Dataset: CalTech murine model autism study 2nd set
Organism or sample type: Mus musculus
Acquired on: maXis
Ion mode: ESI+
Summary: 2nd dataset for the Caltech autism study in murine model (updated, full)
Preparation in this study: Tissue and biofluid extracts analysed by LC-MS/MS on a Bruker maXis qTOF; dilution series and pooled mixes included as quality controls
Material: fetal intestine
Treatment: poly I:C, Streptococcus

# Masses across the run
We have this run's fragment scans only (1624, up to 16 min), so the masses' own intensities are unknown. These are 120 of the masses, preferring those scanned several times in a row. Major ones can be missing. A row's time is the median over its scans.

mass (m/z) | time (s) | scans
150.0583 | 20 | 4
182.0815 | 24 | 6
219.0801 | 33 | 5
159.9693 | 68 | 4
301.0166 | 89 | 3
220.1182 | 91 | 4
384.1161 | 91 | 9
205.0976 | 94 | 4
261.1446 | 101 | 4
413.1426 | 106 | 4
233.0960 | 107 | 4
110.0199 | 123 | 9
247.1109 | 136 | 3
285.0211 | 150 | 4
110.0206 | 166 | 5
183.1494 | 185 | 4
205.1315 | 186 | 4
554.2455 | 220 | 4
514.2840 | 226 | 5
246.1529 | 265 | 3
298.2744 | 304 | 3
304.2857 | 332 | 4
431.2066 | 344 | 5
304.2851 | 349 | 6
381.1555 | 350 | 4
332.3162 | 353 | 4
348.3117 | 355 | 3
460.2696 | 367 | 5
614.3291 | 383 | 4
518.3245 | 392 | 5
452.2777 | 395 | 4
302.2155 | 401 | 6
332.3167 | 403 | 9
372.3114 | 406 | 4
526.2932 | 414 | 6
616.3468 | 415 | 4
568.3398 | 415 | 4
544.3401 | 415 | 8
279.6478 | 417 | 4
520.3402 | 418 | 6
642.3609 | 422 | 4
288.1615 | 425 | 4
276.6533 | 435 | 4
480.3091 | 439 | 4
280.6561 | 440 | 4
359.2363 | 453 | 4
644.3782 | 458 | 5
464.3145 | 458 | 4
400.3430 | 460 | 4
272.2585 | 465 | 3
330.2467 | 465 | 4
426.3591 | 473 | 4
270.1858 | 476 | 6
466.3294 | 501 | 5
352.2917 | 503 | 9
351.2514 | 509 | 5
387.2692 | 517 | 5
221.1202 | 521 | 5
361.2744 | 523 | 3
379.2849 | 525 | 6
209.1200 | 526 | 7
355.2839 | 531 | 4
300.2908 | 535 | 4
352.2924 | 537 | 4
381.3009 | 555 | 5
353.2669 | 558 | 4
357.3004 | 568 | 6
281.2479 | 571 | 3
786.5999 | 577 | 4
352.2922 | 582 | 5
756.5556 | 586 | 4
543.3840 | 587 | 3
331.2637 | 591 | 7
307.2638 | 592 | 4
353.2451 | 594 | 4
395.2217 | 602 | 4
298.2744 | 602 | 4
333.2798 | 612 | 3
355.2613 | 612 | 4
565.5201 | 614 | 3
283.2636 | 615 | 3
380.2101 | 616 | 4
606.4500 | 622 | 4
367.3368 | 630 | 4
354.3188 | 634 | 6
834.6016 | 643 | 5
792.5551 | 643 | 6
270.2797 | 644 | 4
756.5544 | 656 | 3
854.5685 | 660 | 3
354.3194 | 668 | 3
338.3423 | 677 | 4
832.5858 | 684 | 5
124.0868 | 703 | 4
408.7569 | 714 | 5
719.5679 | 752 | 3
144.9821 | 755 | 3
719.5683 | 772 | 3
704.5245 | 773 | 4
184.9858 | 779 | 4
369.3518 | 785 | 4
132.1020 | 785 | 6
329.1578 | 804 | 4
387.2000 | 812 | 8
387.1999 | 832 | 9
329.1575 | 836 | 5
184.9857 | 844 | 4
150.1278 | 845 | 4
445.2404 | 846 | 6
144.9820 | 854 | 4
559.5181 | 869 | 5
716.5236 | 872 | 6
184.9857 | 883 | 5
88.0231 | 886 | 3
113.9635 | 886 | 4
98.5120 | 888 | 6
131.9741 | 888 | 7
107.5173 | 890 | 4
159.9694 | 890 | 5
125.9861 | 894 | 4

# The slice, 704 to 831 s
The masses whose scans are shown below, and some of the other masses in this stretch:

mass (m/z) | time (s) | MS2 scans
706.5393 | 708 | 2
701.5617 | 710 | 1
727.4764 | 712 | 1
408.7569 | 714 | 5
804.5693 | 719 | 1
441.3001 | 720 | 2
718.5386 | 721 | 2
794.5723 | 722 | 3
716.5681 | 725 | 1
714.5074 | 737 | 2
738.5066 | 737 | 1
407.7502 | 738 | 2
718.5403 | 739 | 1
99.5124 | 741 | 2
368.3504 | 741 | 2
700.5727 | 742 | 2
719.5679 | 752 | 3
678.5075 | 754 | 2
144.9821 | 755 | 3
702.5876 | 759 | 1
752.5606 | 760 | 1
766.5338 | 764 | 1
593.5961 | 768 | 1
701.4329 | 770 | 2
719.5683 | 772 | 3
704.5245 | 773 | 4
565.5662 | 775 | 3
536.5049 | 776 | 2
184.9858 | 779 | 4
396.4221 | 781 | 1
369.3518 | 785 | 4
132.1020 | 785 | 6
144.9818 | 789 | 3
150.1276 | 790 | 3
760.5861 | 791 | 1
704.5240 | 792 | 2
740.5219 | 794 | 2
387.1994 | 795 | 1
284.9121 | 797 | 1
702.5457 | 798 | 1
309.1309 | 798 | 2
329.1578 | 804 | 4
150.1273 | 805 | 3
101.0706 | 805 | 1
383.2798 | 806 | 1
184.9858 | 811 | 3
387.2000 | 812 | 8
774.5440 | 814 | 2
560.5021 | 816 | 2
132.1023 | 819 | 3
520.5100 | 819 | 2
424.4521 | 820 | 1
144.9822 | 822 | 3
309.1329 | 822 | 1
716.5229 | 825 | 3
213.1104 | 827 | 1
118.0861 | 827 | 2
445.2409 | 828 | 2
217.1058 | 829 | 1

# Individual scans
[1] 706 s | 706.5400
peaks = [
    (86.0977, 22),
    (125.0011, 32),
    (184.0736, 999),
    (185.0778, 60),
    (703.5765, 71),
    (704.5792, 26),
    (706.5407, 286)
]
[M+H]+ of PC 30:0, C38H76NO8P (rule-based lipid annotation). Only the total of carbons and double bonds is known.
Peaks: 184.0736 = C5H15NO4P+ | 706.5407 = precursor

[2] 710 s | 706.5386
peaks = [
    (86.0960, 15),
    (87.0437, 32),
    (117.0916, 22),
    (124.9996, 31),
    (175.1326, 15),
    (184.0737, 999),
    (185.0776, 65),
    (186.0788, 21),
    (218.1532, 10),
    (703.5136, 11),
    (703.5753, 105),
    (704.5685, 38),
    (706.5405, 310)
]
phosphatidylcholine; PC 30:0; C38H76NO8P; [M+H]+. Only the total of carbons and double bonds is known.
Peaks: 184.0737 = C5H15NO4P+ | 706.5405 = precursor

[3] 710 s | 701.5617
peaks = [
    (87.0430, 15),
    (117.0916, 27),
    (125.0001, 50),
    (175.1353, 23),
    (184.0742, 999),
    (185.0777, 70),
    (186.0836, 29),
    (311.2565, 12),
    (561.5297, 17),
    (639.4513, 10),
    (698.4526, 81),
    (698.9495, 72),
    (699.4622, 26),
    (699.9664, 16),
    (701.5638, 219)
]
Fragments are those of a sphingomyelin. Mass fits SM 34:2;O2, C39H77N2O6P, as [M+H]+. Sum composition; the individual chains are not resolved.
Peaks: 125.0001 = C2H6O4P+ | 184.0742 = C5H15NO4P+ | 701.5638 = precursor

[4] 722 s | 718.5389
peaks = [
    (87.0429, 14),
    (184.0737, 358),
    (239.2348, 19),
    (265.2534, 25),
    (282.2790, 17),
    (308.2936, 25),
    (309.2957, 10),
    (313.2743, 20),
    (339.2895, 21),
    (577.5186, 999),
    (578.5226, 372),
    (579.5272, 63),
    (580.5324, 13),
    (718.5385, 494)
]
Composition C39H77NO8P+; not identified further. Likely class: Glycerophospholipids.
Peaks: 184.0737 = C5H15NO4P+ | 577.5186 = C37H69O4+ (C2H8NO4P lost) | 718.5385 = precursor

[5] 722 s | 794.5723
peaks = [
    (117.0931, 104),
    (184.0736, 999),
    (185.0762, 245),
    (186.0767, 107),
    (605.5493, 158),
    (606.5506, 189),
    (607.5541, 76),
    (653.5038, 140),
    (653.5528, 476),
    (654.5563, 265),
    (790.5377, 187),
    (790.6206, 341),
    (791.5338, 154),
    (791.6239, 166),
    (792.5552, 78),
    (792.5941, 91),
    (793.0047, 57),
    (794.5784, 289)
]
Composition C45H81NO8P+; not identified further. Likely class: Glycerophospholipids.
Peaks: 184.0736 = C5H15NO4P+ | 605.5493 = C39H73O4+ (C6H8NO4P lost) | 653.5038 = C42H70O3P+ | 653.5528 = C43H73O4+ (C2H8NO4P lost) | 654.5563 = C39H77NO4P+ (C6H4O4 lost) | 794.5784 = precursor

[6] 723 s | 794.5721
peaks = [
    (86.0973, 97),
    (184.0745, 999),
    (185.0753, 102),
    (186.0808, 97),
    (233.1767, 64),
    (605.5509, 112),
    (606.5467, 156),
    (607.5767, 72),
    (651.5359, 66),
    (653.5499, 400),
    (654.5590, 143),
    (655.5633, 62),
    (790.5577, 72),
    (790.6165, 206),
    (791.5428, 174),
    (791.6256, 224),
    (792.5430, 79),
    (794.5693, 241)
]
Tentative composition C45H81NO8P+.

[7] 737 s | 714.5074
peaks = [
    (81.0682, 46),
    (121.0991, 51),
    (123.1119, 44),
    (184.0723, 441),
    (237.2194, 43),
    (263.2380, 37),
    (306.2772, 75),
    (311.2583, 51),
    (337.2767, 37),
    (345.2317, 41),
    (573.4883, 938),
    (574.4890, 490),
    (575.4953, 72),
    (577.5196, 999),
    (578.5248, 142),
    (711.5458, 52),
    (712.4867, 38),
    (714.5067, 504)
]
Composition C39H73NO8P+; not identified further. Likely class: Glycerophospholipids.
Peaks: 184.0723 = C5H15NO4P+ | 311.2583 = C19H35O3+ | 573.4883 = C37H65O4+ (C2H8NO4P lost) | 577.5196 = C37H69O4+ (C2H4NO4P lost) | 714.5067 = precursor

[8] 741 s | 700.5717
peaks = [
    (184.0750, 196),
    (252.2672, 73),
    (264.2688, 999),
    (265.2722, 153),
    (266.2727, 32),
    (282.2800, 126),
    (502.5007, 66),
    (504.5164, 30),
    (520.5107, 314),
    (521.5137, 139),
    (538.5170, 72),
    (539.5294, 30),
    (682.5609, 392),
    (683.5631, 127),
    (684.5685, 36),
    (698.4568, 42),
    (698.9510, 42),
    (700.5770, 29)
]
Fragments are those of a hexosylceramide. Mass fits HexCer 18:1;O2/16:0, C40H77NO8, as [M+H]+.
Peaks: 252.2672 = C17H34N+ | 264.2688 = C18H34N+ | 282.2800 = C18H36NO+ | 520.5107 = C34H66NO2+ (C6H12O6 lost) | 538.5170 = C34H68NO3+ (C6H10O5 lost) | 682.5609 = C40H76NO7+ (H2O lost) | 700.5770 = precursor

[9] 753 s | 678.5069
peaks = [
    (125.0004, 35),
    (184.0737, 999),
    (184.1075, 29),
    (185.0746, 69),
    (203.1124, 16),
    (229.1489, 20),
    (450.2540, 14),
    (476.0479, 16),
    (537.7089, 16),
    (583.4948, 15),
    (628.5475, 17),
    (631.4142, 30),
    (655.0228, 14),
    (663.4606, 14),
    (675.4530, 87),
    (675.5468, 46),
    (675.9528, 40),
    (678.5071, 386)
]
phosphatidylcholine; PC 28:0; C36H72NO8P; [M+H]+.
Peaks: 184.0737 = C5H15NO4P+ | 678.5071 = precursor

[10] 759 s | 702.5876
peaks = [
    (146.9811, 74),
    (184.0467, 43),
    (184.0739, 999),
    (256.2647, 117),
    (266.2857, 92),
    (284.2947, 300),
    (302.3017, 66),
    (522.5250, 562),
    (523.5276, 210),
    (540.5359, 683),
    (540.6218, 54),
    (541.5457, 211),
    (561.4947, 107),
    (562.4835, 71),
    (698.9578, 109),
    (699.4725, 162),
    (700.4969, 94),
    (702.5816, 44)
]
Losses from the precursor: C6H10O5 to 540.5359, C6H12O6 to 522.5250. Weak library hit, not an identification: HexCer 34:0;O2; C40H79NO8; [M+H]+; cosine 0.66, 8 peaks.

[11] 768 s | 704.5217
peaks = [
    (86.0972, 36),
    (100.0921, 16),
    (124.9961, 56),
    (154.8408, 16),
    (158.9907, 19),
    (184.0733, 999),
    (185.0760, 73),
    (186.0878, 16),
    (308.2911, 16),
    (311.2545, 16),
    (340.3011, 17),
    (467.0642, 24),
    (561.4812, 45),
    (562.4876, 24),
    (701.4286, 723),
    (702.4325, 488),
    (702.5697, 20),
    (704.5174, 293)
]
phosphatidylcholine; PC 30:1; C38H74NO8P; [M+H]+.
Peaks: 184.0733 = C5H15NO4P+ | 704.5174 = precursor

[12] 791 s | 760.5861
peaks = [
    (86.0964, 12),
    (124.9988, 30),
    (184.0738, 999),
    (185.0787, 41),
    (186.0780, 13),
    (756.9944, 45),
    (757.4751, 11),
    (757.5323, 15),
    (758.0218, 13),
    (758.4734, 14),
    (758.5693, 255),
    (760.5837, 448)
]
Level 3: PC 34:1 | C42H82NO8P | [M+H]+. Sum composition; the individual chains are not resolved.
Peaks: 184.0738 = C5H15NO4P+ | 760.5837 = precursor

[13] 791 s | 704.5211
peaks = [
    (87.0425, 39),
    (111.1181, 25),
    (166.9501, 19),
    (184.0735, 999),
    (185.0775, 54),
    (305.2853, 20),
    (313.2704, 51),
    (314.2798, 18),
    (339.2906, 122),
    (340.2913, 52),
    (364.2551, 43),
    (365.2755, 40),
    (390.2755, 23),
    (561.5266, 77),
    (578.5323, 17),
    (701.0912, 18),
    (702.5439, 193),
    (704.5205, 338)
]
[M+H]+ of PC 30:1, C38H74NO8P (rule-based lipid annotation).
Peaks: 184.0735 = C5H15NO4P+ | 339.2906 = C21H39O3+ | 561.5266 = C37H69O3+ (CH6NO5P lost) | 704.5205 = precursor

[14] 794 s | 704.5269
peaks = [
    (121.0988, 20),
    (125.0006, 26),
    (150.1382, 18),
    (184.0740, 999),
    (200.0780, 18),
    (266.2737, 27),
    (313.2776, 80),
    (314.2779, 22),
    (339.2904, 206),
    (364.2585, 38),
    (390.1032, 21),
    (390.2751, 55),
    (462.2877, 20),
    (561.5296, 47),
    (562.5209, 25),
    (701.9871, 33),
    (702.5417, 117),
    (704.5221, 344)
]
Level 3: PC 30:1 | C38H74NO8P | [M+H]+. Sum composition; the individual chains are not resolved.
Peaks: 184.0740 = C5H15NO4P+ | 339.2904 = C21H39O3+ | 390.2751 = C20H41NO4P+ | 704.5221 = precursor

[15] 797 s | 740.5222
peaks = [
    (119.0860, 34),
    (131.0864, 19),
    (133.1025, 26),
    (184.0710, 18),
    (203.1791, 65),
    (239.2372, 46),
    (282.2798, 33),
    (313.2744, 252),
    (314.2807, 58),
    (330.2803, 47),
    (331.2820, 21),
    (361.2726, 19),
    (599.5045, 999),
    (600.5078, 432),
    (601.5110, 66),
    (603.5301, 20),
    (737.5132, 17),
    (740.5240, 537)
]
Lipid: PE 36:4 (C41H74NO8P, [M+H]+). Sum composition; the individual chains are not resolved.
Peaks: 203.1791 = C15H23+ | 239.2372 = C16H31O+ | 313.2744 = C19H37O3+ | 330.2803 = C22H36NO+ | 599.5045 = C39H67O4+ (C2H8NO4P lost) | 740.5240 = precursor

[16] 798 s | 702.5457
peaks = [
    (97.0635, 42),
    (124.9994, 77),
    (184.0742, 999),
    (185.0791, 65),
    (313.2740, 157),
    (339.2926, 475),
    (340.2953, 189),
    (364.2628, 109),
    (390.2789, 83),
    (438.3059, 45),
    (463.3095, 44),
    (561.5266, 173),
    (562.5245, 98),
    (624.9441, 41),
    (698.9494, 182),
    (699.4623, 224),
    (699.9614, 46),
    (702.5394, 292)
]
Composition C39H77NO7P+; not identified further. This scan alone may not settle the call.

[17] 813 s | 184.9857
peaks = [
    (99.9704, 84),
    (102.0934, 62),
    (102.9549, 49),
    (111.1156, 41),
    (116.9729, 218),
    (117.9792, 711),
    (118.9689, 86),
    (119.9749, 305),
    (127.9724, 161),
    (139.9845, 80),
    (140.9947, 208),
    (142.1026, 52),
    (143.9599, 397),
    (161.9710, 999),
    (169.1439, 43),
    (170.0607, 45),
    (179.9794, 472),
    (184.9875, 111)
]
Likely inorganic or metal-containing ion.

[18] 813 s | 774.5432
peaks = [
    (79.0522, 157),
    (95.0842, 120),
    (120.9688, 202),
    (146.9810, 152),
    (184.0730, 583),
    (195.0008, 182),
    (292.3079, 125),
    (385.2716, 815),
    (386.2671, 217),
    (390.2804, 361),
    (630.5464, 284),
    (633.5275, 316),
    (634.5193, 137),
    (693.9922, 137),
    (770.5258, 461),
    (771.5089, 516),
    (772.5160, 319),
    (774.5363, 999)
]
Not annotated.

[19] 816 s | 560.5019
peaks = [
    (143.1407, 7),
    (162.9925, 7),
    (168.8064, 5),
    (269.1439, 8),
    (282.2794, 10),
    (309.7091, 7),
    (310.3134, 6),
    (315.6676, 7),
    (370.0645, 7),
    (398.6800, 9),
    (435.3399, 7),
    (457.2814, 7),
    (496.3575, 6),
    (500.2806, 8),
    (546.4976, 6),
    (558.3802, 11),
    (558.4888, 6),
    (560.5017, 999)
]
Composition C34H67NNaO3+; not identified further. This ion alone may not settle the call.

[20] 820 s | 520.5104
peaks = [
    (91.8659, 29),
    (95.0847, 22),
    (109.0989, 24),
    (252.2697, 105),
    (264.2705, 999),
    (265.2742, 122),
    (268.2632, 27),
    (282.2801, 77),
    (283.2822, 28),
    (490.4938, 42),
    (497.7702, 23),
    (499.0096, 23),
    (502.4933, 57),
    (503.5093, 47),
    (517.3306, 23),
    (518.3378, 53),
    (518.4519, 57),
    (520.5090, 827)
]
[M+H-H2O]+ of Cer 18:1;O2/16:0, C34H67NO3 (rule-based lipid annotation). Double-bond positions are not determined.
Peaks: 252.2697 = C17H34N+ | 282.2801 = C18H36NO+ | 520.5090 = precursor

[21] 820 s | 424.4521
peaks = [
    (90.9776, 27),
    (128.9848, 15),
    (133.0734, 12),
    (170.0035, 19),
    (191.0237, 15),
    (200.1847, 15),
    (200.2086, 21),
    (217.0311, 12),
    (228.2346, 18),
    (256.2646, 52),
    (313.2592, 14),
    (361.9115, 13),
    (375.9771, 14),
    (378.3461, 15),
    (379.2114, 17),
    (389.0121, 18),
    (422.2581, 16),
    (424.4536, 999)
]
Tentative composition C28H58NO+.

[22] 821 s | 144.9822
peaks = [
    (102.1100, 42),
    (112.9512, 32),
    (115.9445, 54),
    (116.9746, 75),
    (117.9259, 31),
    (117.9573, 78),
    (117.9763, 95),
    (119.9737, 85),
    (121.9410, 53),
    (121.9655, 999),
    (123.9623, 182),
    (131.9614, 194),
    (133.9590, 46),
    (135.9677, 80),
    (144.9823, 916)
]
Likely inorganic or metal-containing ion.

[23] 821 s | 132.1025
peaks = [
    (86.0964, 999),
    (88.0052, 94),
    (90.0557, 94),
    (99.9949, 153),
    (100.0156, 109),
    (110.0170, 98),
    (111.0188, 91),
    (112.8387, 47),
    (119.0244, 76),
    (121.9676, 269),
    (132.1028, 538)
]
Tentative composition C6H14NO2+. Likely class: Carboxylic acids and derivatives.
Peaks: 86.0964 = C5H12N+ (CH2O2 lost) | 90.0557 = C3H8NO2+ (C3H6 lost) | 132.1028 = precursor
Structure candidates for C6H13NO2 [M+H]+, most likely first: Isoleucine, CCC(C)C(N)C(=O)O: 0.15 | not listed: 0.85

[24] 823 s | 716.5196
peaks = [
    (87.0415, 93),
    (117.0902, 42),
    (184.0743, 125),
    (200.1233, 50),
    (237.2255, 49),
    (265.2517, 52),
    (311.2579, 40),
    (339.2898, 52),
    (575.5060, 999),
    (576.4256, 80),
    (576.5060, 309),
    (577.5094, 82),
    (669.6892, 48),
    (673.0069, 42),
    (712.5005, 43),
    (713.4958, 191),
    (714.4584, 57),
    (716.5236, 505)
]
Tentative composition C39H75NO8P+.
Peaks: 117.0902 = C6H13O2+ | 265.2517 = C18H33O+ | 311.2579 = C19H35O3+ | 339.2898 = C21H39O3+ | 575.5060 = C37H67O4+ (C2H8NO4P lost) | 716.5236 = precursor

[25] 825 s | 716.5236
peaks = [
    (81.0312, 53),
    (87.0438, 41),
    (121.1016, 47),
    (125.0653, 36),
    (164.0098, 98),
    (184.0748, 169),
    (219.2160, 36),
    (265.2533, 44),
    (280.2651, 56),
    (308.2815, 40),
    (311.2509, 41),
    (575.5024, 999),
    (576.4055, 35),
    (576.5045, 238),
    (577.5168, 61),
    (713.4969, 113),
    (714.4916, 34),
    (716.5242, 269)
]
Composition C39H75NO8P+; not identified further. Likely class: Glycerophospholipids.
Peaks: 87.0438 = C4H7O2+ | 121.1016 = C9H13+ | 164.0098 = C4H7NO4P+ | 184.0748 = C12H10NO+ | 265.2533 = C18H33O+ | 575.5024 = C37H67O4+ (C2H8NO4P lost) | 577.5168 = C37H69O4+ (C2H6NO4P lost) | 716.5242 = precursor

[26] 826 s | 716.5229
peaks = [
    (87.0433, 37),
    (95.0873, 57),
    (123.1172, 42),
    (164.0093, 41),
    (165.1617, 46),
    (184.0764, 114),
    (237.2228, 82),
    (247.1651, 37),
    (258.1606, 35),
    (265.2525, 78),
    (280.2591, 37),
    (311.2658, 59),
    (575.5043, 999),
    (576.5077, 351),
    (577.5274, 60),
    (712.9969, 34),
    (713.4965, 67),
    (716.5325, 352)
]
Composition C39H75NO8P+; not identified further. Likely class: Glycerophospholipids.
Peaks: 123.1172 = C9H15+ | 184.0764 = C12H10NO+ | 265.2525 = C18H33O+ | 575.5043 = C37H67O4+ (C2H8NO4P lost)

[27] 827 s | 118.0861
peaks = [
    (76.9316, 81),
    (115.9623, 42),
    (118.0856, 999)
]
Tentative composition C5H12NO2+. This scan alone may not settle the call.

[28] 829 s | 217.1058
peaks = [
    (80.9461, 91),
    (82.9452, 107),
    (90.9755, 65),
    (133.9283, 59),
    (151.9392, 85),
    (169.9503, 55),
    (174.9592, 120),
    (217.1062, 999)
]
Likely inorganic or metal-containing ion. This scan alone may not settle the call.

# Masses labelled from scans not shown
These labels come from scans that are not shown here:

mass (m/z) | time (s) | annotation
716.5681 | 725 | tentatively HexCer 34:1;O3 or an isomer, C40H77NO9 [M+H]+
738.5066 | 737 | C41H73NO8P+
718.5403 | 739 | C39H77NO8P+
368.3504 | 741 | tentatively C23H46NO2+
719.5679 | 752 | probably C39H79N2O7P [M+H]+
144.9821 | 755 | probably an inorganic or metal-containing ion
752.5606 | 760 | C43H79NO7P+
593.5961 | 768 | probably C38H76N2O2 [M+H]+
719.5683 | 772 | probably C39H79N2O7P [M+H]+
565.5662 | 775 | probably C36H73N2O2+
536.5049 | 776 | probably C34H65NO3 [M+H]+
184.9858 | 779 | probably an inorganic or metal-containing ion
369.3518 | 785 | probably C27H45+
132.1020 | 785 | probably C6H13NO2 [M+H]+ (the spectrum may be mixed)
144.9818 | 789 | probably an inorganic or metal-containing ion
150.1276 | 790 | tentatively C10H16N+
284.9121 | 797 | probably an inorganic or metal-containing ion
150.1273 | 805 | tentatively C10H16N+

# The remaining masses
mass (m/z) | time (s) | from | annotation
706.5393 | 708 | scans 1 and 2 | PC 30:0, C38H76NO8P [M+H]+
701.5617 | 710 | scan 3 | SM 34:2;O2, C39H77N2O6P [M+H]+
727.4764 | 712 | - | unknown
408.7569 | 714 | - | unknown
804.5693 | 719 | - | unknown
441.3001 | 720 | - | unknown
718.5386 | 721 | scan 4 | C39H77NO8P+
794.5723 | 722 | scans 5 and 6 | C45H81NO8P+
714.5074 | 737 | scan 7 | C39H73NO8P+
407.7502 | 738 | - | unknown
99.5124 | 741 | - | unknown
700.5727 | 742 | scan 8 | HexCer 18:1;O2/16:0, C40H77NO8 [M+H]+
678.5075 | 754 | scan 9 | PC 28:0, C36H72NO8P [M+H]+
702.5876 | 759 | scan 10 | unknown
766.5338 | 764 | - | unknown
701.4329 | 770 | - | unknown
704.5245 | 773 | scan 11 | PC 30:1, C38H74NO8P [M+H]+
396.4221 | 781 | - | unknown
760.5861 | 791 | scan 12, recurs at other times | PC 34:1, C42H82NO8P [M+H]+ (perhaps background, or a peak's tail)
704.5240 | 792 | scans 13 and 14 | PC 30:1, C38H74NO8P [M+H]+
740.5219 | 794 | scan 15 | PE 36:4, C41H74NO8P [M+H]+
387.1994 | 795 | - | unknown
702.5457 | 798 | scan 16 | probably C39H77NO7P+
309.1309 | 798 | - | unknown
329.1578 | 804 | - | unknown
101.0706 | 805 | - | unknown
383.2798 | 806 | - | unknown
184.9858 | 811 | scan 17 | probably an inorganic or metal-containing ion
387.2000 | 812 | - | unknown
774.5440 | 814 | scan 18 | unknown
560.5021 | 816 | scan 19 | probably C34H67NNaO3+
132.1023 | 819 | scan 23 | tentatively C6H14NO2+
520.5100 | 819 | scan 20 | Cer 18:1;O2/16:0, C34H67NO3 [M+H-H2O]+
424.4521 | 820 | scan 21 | tentatively C28H58NO+
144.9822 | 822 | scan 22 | probably an inorganic or metal-containing ion
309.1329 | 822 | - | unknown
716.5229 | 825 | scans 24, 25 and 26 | tentatively C39H75NO8P+
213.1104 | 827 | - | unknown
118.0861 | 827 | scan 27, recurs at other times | tentatively C5H12NO2+ (perhaps background, or a peak's tail)
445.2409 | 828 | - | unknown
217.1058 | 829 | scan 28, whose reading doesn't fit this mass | unknown